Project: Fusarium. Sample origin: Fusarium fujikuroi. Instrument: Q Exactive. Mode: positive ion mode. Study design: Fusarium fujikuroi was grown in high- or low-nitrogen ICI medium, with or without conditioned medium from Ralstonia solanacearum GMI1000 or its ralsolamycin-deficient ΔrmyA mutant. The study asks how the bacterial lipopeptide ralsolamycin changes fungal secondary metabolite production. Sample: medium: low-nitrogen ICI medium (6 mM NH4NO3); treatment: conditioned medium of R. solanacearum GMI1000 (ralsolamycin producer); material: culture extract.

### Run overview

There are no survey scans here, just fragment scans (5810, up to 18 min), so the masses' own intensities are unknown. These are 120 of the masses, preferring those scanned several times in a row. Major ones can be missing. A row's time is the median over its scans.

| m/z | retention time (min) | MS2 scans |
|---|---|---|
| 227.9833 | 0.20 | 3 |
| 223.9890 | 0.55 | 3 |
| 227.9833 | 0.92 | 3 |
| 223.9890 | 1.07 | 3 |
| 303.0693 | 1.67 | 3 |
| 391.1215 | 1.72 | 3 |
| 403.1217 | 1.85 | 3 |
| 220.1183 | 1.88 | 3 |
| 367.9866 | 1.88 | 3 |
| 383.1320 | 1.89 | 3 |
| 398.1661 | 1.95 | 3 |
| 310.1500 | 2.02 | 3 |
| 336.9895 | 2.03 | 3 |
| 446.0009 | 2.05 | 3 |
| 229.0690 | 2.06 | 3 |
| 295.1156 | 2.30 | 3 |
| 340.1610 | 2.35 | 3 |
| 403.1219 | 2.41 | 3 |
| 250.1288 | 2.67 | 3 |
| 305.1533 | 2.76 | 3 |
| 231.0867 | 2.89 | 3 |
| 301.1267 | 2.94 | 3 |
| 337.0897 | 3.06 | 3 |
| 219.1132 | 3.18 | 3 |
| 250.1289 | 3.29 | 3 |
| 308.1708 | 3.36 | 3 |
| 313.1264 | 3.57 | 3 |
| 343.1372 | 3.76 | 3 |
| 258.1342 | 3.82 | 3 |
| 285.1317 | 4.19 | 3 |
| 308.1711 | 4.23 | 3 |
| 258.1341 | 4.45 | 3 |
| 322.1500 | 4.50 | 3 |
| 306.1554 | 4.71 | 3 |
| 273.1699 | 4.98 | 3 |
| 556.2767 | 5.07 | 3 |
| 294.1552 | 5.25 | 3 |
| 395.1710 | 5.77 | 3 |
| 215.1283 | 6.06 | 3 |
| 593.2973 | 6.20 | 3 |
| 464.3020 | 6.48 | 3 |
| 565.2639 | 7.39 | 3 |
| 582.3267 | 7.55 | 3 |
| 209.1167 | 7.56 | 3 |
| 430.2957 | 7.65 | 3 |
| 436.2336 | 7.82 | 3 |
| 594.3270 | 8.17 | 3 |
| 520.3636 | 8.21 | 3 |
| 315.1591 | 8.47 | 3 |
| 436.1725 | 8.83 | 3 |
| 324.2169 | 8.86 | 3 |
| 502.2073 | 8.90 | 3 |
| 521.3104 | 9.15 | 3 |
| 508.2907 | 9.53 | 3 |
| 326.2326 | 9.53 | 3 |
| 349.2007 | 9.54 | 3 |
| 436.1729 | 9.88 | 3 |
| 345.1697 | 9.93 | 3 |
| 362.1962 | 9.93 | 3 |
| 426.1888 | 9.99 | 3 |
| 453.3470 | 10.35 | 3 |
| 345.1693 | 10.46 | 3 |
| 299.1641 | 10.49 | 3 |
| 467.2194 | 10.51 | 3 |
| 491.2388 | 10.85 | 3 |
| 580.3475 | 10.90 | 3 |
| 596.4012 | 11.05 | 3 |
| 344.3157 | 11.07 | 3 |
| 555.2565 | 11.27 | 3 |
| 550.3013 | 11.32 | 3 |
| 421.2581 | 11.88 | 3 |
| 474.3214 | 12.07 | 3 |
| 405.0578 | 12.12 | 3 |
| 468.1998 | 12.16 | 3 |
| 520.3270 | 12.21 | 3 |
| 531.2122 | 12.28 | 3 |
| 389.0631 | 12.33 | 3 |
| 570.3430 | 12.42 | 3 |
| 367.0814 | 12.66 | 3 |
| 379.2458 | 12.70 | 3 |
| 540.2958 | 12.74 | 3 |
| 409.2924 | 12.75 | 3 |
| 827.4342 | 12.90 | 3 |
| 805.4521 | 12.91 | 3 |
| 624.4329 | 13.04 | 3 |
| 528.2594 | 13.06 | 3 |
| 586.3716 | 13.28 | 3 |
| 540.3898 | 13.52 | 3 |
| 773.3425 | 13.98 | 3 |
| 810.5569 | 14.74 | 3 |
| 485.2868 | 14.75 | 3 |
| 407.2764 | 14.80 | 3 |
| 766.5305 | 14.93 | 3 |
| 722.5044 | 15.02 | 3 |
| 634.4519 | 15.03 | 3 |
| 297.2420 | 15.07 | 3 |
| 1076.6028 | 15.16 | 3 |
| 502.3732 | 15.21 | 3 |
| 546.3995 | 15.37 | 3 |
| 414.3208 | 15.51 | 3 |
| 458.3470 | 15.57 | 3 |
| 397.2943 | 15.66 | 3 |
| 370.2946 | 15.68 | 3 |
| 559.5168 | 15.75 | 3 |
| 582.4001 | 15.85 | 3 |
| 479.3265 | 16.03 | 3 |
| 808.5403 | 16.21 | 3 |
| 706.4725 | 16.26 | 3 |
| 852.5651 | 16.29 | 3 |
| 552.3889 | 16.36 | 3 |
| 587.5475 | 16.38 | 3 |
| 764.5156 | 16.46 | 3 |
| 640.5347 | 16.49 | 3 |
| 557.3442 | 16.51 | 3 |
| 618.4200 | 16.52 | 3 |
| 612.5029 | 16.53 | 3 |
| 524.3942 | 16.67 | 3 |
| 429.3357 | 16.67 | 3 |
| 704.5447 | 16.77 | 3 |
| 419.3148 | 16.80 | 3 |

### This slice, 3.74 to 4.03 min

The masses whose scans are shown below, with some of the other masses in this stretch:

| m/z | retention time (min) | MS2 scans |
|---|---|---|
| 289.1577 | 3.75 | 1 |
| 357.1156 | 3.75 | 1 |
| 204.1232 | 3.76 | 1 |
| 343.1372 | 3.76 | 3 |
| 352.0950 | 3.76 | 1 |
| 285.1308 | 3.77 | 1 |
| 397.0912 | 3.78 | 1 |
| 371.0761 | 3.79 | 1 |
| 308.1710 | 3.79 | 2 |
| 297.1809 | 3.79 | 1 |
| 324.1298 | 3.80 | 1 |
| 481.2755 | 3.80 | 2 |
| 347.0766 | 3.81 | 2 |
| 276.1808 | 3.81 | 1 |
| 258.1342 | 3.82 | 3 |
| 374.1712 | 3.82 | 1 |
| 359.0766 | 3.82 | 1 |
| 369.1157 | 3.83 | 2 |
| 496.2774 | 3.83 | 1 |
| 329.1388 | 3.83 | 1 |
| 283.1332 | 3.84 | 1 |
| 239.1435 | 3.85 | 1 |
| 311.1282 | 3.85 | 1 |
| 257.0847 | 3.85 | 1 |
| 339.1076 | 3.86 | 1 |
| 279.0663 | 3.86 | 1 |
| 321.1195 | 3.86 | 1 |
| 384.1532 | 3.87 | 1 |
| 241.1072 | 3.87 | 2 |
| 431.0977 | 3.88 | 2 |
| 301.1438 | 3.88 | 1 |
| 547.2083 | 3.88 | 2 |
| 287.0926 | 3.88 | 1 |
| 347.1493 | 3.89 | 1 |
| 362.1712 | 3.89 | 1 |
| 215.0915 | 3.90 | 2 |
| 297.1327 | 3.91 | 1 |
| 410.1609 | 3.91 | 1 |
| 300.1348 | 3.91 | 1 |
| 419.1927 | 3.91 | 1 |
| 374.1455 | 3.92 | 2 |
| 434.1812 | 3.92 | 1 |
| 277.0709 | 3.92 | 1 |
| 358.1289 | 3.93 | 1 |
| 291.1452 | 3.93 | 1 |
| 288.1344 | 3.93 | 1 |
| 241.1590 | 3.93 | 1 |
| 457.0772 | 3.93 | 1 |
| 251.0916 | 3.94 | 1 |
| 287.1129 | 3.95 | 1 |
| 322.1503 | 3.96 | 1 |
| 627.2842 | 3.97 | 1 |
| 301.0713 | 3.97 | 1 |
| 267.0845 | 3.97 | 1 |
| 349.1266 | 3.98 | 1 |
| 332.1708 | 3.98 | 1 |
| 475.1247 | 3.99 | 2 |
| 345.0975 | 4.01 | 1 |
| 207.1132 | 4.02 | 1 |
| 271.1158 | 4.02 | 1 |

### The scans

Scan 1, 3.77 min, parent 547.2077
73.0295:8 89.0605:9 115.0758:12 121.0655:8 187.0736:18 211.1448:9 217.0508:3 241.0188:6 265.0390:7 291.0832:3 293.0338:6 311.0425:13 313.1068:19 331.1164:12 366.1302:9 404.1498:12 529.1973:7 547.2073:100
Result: Neutral losses: H2O to 529.1973. Low-mass fragments fit 115.0758 C6H11O2+, 89.0605 C4H9O2+, 73.0295 C3H5O2+. Ranked ion formulas (unconfirmed): C28H32N2NaO8+, score 0.10. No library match.

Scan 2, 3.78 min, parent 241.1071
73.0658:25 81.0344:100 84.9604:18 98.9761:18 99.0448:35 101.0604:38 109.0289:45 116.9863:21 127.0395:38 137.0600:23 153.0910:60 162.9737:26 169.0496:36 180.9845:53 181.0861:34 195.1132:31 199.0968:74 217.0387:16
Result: Neutral losses: C2H2O to 199.0968, C2H4O2 to 181.0861. Low-mass fragments fit 127.0395 C6H7O3+, 109.0289 C6H5O2+, 101.0604 C5H9O2+, 99.0448 C5H7O2+, 81.0344 C5H5O+, 73.0658 C4H9O+. No confident formula. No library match.

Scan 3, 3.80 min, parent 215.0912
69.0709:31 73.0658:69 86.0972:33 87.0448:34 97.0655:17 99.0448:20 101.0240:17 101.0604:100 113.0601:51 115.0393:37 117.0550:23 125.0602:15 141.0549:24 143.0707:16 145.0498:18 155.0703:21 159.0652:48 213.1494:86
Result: Neutral losses: C2H4O2 to 155.0703. Low-mass fragments fit 125.0602 C7H9O2+, 117.0550 C5H9O3+, 115.0393 C5H7O3+, 113.0601 C6H9O2+, 101.0604 C5H9O2+, 101.0240 C4H5O3+, 99.0448 C5H7O2+, 97.0655 C6H9O+, 87.0448 C4H7O2+, 73.0658 C4H9O+, 69.0709 C5H9+. No confident formula. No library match.

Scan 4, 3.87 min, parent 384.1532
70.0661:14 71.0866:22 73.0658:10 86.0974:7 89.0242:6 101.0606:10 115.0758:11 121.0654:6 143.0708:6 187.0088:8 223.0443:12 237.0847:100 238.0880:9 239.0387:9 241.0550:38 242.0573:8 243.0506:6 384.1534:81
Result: Ion C18H23N3NaO5+, likely [M+Na]+ of C18H23N3O5; structure open. This ion alone may not settle the call. (p = 0.75).
Peak assignments: 70.0661 C4H8N+; 71.0866 C5H11+; 73.0658 C4H9O+; 86.0974 C5H12N+; 89.0242 C3H5O3+; 101.0606 C5H9O2+; 115.0758 C6H11O2+; 143.0708 C7H11O3+; 237.0847 C9H14N2NaO4+; 384.1534 precursor

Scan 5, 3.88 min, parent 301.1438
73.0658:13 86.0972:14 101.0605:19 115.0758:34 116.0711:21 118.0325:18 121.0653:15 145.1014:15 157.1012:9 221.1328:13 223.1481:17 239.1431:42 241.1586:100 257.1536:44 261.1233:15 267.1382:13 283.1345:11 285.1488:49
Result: Formula only (level 4): ion C18H21O4+; adduct uncertain.
Peak assignments: 73.0658 C4H9O+; 101.0605 C5H9O2+; 115.0758 C6H11O2+; 145.1014 C11H13+; 157.1012 C12H13+; 221.1328 C17H17+; 223.1481 C17H19+; 239.1431 C17H19O+; 257.1536 C17H21O2+; 283.1345 C18H19O3+

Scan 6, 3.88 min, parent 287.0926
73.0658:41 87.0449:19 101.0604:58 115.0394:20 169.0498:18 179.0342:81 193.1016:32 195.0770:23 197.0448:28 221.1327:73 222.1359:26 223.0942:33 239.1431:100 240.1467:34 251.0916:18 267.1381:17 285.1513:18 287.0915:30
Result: Low-mass fragments fit 115.0394 C5H7O3+, 101.0604 C5H9O2+, 87.0449 C4H7O2+, 73.0658 C4H9O+. No confident formula. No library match.

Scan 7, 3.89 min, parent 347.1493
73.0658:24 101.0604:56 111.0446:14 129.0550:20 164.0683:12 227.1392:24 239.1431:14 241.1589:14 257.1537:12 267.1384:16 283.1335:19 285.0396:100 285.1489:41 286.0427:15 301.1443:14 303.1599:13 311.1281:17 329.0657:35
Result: Ion formula C19H23O6+; adduct and structure open. (p = 1.00).
Peak assignments: 73.0658 C4H9O+; 101.0604 C5H9O2+; 111.0446 C6H7O2+; 129.0550 C6H9O3+; 239.1431 C17H19O+; 241.1589 C17H21O+; 257.1537 C17H21O2+; 267.1384 C18H19O2+; 283.1335 C18H19O3+; 285.1489 C18H21O3+; 301.1443 C18H21O4+; 303.1599 C18H23O4+; 311.1281 C19H19O4+

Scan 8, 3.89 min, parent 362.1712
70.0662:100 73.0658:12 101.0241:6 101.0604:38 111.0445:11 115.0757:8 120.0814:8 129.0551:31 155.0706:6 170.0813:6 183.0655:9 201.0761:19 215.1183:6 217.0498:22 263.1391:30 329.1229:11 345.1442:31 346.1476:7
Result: Elutes with scan 4, and together they fit one molecule, C18H23N3O5, as [M+Na]+ there and [M+H]+ here. So this ion is probably C18H24N3O5+.
Peak assignments: 70.0662 C4H8N+; 73.0658 C4H9O+; 101.0241 C4H5O3+; 101.0604 C5H9O2+; 111.0445 C6H7O2+; 115.0757 C6H11O2+; 120.0814 C8H10N+; 129.0551 C6H9O3+; 155.0706 C8H11O3+; 170.0813 C8H12NO3+; 183.0655 C9H11O4+; 201.0761 C9H13O5+; 215.1183 C13H15N2O+; 217.0498 C12H9O4+; 263.1391 C14H19N2O3+; 345.1442 C18H21N2O5+

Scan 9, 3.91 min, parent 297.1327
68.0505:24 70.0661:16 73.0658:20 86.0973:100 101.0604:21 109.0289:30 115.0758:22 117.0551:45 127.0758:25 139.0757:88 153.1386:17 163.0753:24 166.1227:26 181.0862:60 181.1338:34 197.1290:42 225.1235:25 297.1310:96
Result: Low-mass fragments fit 127.0758 C7H11O2+, 117.0551 C5H9O3+, 115.0758 C6H11O2+, 109.0289 C6H5O2+, 101.0604 C5H9O2+, 86.0973 C5H12N+, 73.0658 C4H9O+, 70.0661 C4H8N+, 68.0505 C4H6N+. No confident formula. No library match.

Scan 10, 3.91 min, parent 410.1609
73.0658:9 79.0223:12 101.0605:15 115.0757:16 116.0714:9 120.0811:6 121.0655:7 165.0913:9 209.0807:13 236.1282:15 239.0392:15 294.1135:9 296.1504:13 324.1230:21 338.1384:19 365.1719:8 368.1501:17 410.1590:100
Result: Ranked ion formulas (unconfirmed): C23H24NO6+, score 0.71; C18H29NNaO6S+, score 0.20. Top candidate: [M+H]+ of C23H23NO6. Assuming C23H24NO6+: assigned ions: 368.1501 C21H22NO5+, 338.1384 C20H20NO4+, 324.1230 C19H18NO4+, 294.1135 C18H16NO3+, 236.1282 C13H18NO3+, 209.0807 C11H13O4+, 165.0913 C10H13O2+, 120.0811 C8H10N+, 116.0714 C5H10NO2+, 115.0757 C6H11O2+, 101.0605 C5H9O2+, 73.0658 C4H9O+. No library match.

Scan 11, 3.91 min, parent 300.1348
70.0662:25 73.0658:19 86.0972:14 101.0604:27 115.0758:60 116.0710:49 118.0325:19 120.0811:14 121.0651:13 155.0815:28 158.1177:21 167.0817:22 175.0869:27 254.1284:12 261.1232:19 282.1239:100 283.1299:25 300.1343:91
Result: Ranked ion formulas (unconfirmed): C16H18N3O3+, score 0.89. Top candidate: [M+H]+ of C16H17N3O3. Assuming C16H18N3O3+: assigned ions: 282.1239 C16H16N3O2+, 261.1232 C14H17N2O3+, 254.1284 C15H16N3O+, 175.0869 C10H11N2O+, 167.0817 C8H11N2O2+, 155.0815 C7H11N2O2+, 120.0811 C8H10N+, 116.0710 C5H10NO2+, 115.0758 C6H11O2+, 101.0604 C5H9O2+, 86.0972 C5H12N+, 73.0658 C4H9O+, 70.0662 C4H8N+. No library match.

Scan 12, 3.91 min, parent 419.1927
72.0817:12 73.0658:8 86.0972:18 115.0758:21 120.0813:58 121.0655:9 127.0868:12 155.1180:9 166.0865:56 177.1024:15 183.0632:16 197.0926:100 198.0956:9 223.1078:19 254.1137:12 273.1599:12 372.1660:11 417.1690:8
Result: Ranked ion formulas (unconfirmed): C20H27N4O6+, score 0.59. Top candidate: [M+H]+ of C20H26N4O6. Assuming C20H27N4O6+: assigned product ions: 273.1599 C16H21N2O2+, 254.1137 C11H16N3O4+, 223.1078 C11H15N2O3+, 197.0926 C9H13N2O3+, 177.1024 C10H13N2O+, 166.0865 C9H12NO2+, 155.1180 C8H15N2O+, 127.0868 C6H11N2O+, 120.0813 C8H10N+, 115.0758 C6H11O2+, 86.0972 C5H12N+, 73.0658 C4H9O+, 72.0817 C4H10N+. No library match.

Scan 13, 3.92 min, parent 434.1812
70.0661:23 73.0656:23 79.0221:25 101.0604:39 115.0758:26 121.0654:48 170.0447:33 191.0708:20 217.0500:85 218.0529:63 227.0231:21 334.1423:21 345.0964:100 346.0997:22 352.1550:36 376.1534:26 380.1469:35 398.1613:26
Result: Neutral losses: 2 H2O to 398.1613. Low-mass fragments fit 115.0758 C6H11O2+, 101.0604 C5H9O2+, 73.0656 C4H9O+, 70.0661 C4H8N+. No confident formula. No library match.

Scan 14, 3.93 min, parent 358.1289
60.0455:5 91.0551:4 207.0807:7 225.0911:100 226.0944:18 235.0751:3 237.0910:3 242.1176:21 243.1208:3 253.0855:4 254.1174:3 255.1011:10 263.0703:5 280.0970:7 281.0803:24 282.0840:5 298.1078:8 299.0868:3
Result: Reads as metal adduct ion. (p = 0.59)

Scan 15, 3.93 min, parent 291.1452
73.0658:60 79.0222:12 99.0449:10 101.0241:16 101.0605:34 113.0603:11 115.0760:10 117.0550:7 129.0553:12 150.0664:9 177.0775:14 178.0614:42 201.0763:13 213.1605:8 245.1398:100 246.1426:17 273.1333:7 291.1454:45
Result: Neutral losses: CH2O2 to 245.1398. Ranked ion formulas (unconfirmed): C14H19N4O3+, score 0.55. Top candidate: [M+H]+ of C14H18N4O3. Assuming C14H19N4O3+: peaks explained: 245.1398 C13H17N4O+, 178.0614 C8H8N3O2+, 177.0775 C8H9N4O+, 150.0664 C7H8N3O+, 129.0553 C6H9O3+, 117.0550 C5H9O3+, 115.0760 C6H11O2+, 113.0603 C6H9O2+, 101.0605 C5H9O2+, 101.0241 C4H5O3+, 99.0449 C5H7O2+, 73.0658 C4H9O+. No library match.

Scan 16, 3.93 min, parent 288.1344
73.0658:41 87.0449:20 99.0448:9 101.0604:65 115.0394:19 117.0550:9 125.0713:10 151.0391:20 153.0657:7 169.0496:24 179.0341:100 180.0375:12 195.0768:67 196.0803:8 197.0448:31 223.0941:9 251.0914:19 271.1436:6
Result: Low-mass fragments fit 115.0394 C5H7O3+, 101.0604 C5H9O2+, 99.0448 C5H7O2+, 87.0449 C4H7O2+, 73.0658 C4H9O+. No confident formula. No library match.

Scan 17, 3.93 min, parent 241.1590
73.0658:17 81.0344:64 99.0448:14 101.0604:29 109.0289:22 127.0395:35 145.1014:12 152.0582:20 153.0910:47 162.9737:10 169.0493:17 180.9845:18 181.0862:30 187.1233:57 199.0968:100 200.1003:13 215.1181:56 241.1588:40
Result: Low-mass fragments fit 145.1014 C11H13+, 81.0344 C5H5O+, 73.0658 C4H9O+. No confident formula. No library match.

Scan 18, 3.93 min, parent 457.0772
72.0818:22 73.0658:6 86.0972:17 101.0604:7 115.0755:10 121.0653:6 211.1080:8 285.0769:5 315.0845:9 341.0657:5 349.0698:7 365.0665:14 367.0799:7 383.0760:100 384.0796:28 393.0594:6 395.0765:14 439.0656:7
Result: Low-mass fragments fit 101.0604 C5H9O2+, 86.0972 C5H12N+, 73.0658 C4H9O+, 72.0818 C4H10N+. No confident formula. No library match.

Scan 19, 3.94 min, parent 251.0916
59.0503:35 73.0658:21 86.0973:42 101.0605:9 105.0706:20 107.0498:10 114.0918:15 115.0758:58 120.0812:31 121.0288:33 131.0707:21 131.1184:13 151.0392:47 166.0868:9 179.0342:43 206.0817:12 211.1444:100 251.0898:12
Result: Low-mass fragments fit 131.1184 C6H15N2O+, 131.0707 C6H11O3+, 120.0812 C8H10N+, 115.0758 C6H11O2+, 114.0918 C6H12NO+, 107.0498 C7H7O+, 105.0706 C8H9+, 101.0605 C5H9O2+, 86.0973 C5H12N+, 73.0658 C4H9O+. No confident formula. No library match.

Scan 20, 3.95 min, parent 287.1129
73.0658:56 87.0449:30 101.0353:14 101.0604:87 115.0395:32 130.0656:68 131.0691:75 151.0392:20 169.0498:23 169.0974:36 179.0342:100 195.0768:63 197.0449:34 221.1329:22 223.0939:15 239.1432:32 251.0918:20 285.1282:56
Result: Ion formula probably C13H19O7+. A better scan would help confirm this. Some main peaks are unassigned, so the spectrum may be mixed.

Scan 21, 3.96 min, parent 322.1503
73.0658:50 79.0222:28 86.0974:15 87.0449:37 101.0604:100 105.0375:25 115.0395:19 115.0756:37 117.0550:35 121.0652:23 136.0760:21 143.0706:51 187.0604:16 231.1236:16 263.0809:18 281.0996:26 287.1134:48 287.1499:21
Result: Neutral losses: H2O + NH3 to 287.1134. Low-mass fragments fit 117.0550 C5H9O3+, 115.0395 C5H7O3+, 101.0604 C5H9O2+, 87.0449 C4H7O2+, 86.0974 C5H12N+, 73.0658 C4H9O+. Ranked ion formulas (unconfirmed): C13H24NO8+, score 0.41. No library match.

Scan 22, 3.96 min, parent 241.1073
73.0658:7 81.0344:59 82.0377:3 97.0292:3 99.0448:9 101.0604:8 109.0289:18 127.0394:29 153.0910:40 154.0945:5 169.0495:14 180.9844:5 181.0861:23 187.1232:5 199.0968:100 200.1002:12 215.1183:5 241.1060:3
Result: Ion formula probably C12H17O5+. This ion alone may not settle the call. (p = 0.58).
Peak assignments: 73.0658 C4H9O+; 81.0344 C5H5O+; 99.0448 C5H7O2+; 101.0604 C5H9O2+; 109.0289 C6H5O2+; 127.0394 C6H7O3+; 153.0910 C9H13O2+; 169.0495 C8H9O4+; 181.0861 C10H13O3+; 199.0968 C10H15O4+; 241.1060 precursor

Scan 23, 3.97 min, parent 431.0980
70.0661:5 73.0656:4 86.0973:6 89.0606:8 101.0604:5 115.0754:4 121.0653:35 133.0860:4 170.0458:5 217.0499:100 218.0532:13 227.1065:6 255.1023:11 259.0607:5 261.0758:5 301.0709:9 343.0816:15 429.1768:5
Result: Low-mass fragments fit 89.0606 C4H9O2+, 86.0973 C5H12N+. Ranked ion formulas (unconfirmed): C22H15N4O6+, score 0.17. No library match.

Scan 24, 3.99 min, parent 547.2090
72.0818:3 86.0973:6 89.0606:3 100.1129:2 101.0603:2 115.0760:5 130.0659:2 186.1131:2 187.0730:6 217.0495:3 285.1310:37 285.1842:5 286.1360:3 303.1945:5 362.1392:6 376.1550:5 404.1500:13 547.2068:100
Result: Low-mass fragments fit 130.0659 C9H8N+, 115.0760 C6H11O2+, 101.0603 C5H9O2+, 100.1129 C6H14N+, 89.0606 C4H9O2+, 86.0973 C5H12N+, 72.0818 C4H10N+. No confident formula. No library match.

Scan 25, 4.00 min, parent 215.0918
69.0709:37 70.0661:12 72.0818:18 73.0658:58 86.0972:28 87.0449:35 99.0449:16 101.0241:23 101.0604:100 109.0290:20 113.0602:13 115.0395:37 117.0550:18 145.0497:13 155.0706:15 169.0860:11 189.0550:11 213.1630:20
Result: Neutral losses: CH2O2 to 169.0860, C2H4O2 to 155.0706. Low-mass fragments fit 117.0550 C5H9O3+, 115.0395 C5H7O3+, 113.0602 C6H9O2+, 109.0290 C6H5O2+, 101.0604 C5H9O2+, 101.0241 C4H5O3+, 99.0449 C5H7O2+, 87.0449 C4H7O2+, 73.0658 C4H9O+, 72.0818 C4H10N+, 70.0661 C4H8N+, 69.0709 C5H9+. No confident formula. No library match.

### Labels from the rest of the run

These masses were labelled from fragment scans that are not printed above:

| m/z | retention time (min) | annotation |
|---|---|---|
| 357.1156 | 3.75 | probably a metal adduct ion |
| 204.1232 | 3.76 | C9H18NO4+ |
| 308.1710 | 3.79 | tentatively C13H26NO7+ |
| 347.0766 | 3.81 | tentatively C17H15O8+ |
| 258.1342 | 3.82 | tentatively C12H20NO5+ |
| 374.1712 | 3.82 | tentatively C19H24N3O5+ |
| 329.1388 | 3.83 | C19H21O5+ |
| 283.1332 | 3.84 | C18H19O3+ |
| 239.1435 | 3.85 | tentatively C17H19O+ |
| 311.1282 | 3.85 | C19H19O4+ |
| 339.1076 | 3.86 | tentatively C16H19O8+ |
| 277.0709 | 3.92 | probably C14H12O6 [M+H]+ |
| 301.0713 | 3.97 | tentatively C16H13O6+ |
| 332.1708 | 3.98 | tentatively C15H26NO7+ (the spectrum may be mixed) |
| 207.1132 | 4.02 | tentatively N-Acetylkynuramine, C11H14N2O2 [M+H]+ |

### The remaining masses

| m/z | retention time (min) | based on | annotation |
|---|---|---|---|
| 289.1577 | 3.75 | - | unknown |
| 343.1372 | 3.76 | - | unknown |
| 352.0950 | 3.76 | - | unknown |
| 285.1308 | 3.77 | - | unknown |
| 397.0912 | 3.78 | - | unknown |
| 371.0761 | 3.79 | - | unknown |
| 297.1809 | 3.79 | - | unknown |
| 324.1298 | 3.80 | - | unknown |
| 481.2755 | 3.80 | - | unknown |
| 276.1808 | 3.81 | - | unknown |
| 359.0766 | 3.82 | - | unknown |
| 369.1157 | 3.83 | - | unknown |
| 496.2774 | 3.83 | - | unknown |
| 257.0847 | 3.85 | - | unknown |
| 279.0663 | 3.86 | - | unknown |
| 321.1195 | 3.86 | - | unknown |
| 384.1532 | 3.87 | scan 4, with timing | probably [M+Na]+ of the molecule that gives 362.1712 (C18H23N3O5) |
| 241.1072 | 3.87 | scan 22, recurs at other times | tentatively C12H17O5+ (perhaps background, or a peak's tail) |
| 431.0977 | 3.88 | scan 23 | unknown |
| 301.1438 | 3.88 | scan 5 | C18H21O4+ |
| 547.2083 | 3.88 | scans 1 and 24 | unknown |
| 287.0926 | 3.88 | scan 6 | unknown |
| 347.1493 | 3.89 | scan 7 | C19H23O6+ |
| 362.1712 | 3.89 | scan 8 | probably C18H23N3O5 [M+H]+ |
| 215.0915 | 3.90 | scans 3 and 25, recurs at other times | unknown (perhaps background, or a peak's tail) |
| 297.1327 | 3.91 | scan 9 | unknown |
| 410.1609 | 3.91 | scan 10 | unknown |
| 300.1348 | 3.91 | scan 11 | unknown |
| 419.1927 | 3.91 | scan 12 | unknown |
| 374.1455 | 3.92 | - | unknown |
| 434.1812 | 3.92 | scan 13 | unknown |
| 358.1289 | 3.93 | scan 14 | probably a metal adduct ion |
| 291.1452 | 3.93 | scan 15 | unknown |
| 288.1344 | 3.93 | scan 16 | unknown |
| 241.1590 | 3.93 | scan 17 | unknown |
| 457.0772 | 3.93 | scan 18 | unknown |
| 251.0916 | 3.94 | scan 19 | unknown |
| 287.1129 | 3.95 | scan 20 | tentatively C13H19O7+ (the spectrum may be mixed) |
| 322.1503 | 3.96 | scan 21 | unknown |
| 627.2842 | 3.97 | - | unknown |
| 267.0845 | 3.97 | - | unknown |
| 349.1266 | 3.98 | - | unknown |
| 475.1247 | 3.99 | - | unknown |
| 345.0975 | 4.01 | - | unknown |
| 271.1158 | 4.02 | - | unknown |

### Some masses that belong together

- At 3.89 min, 2 masses probably come from one molecule, C18H23N3O5: 362.1712 [M+H]+ and 384.1532 [M+Na]+.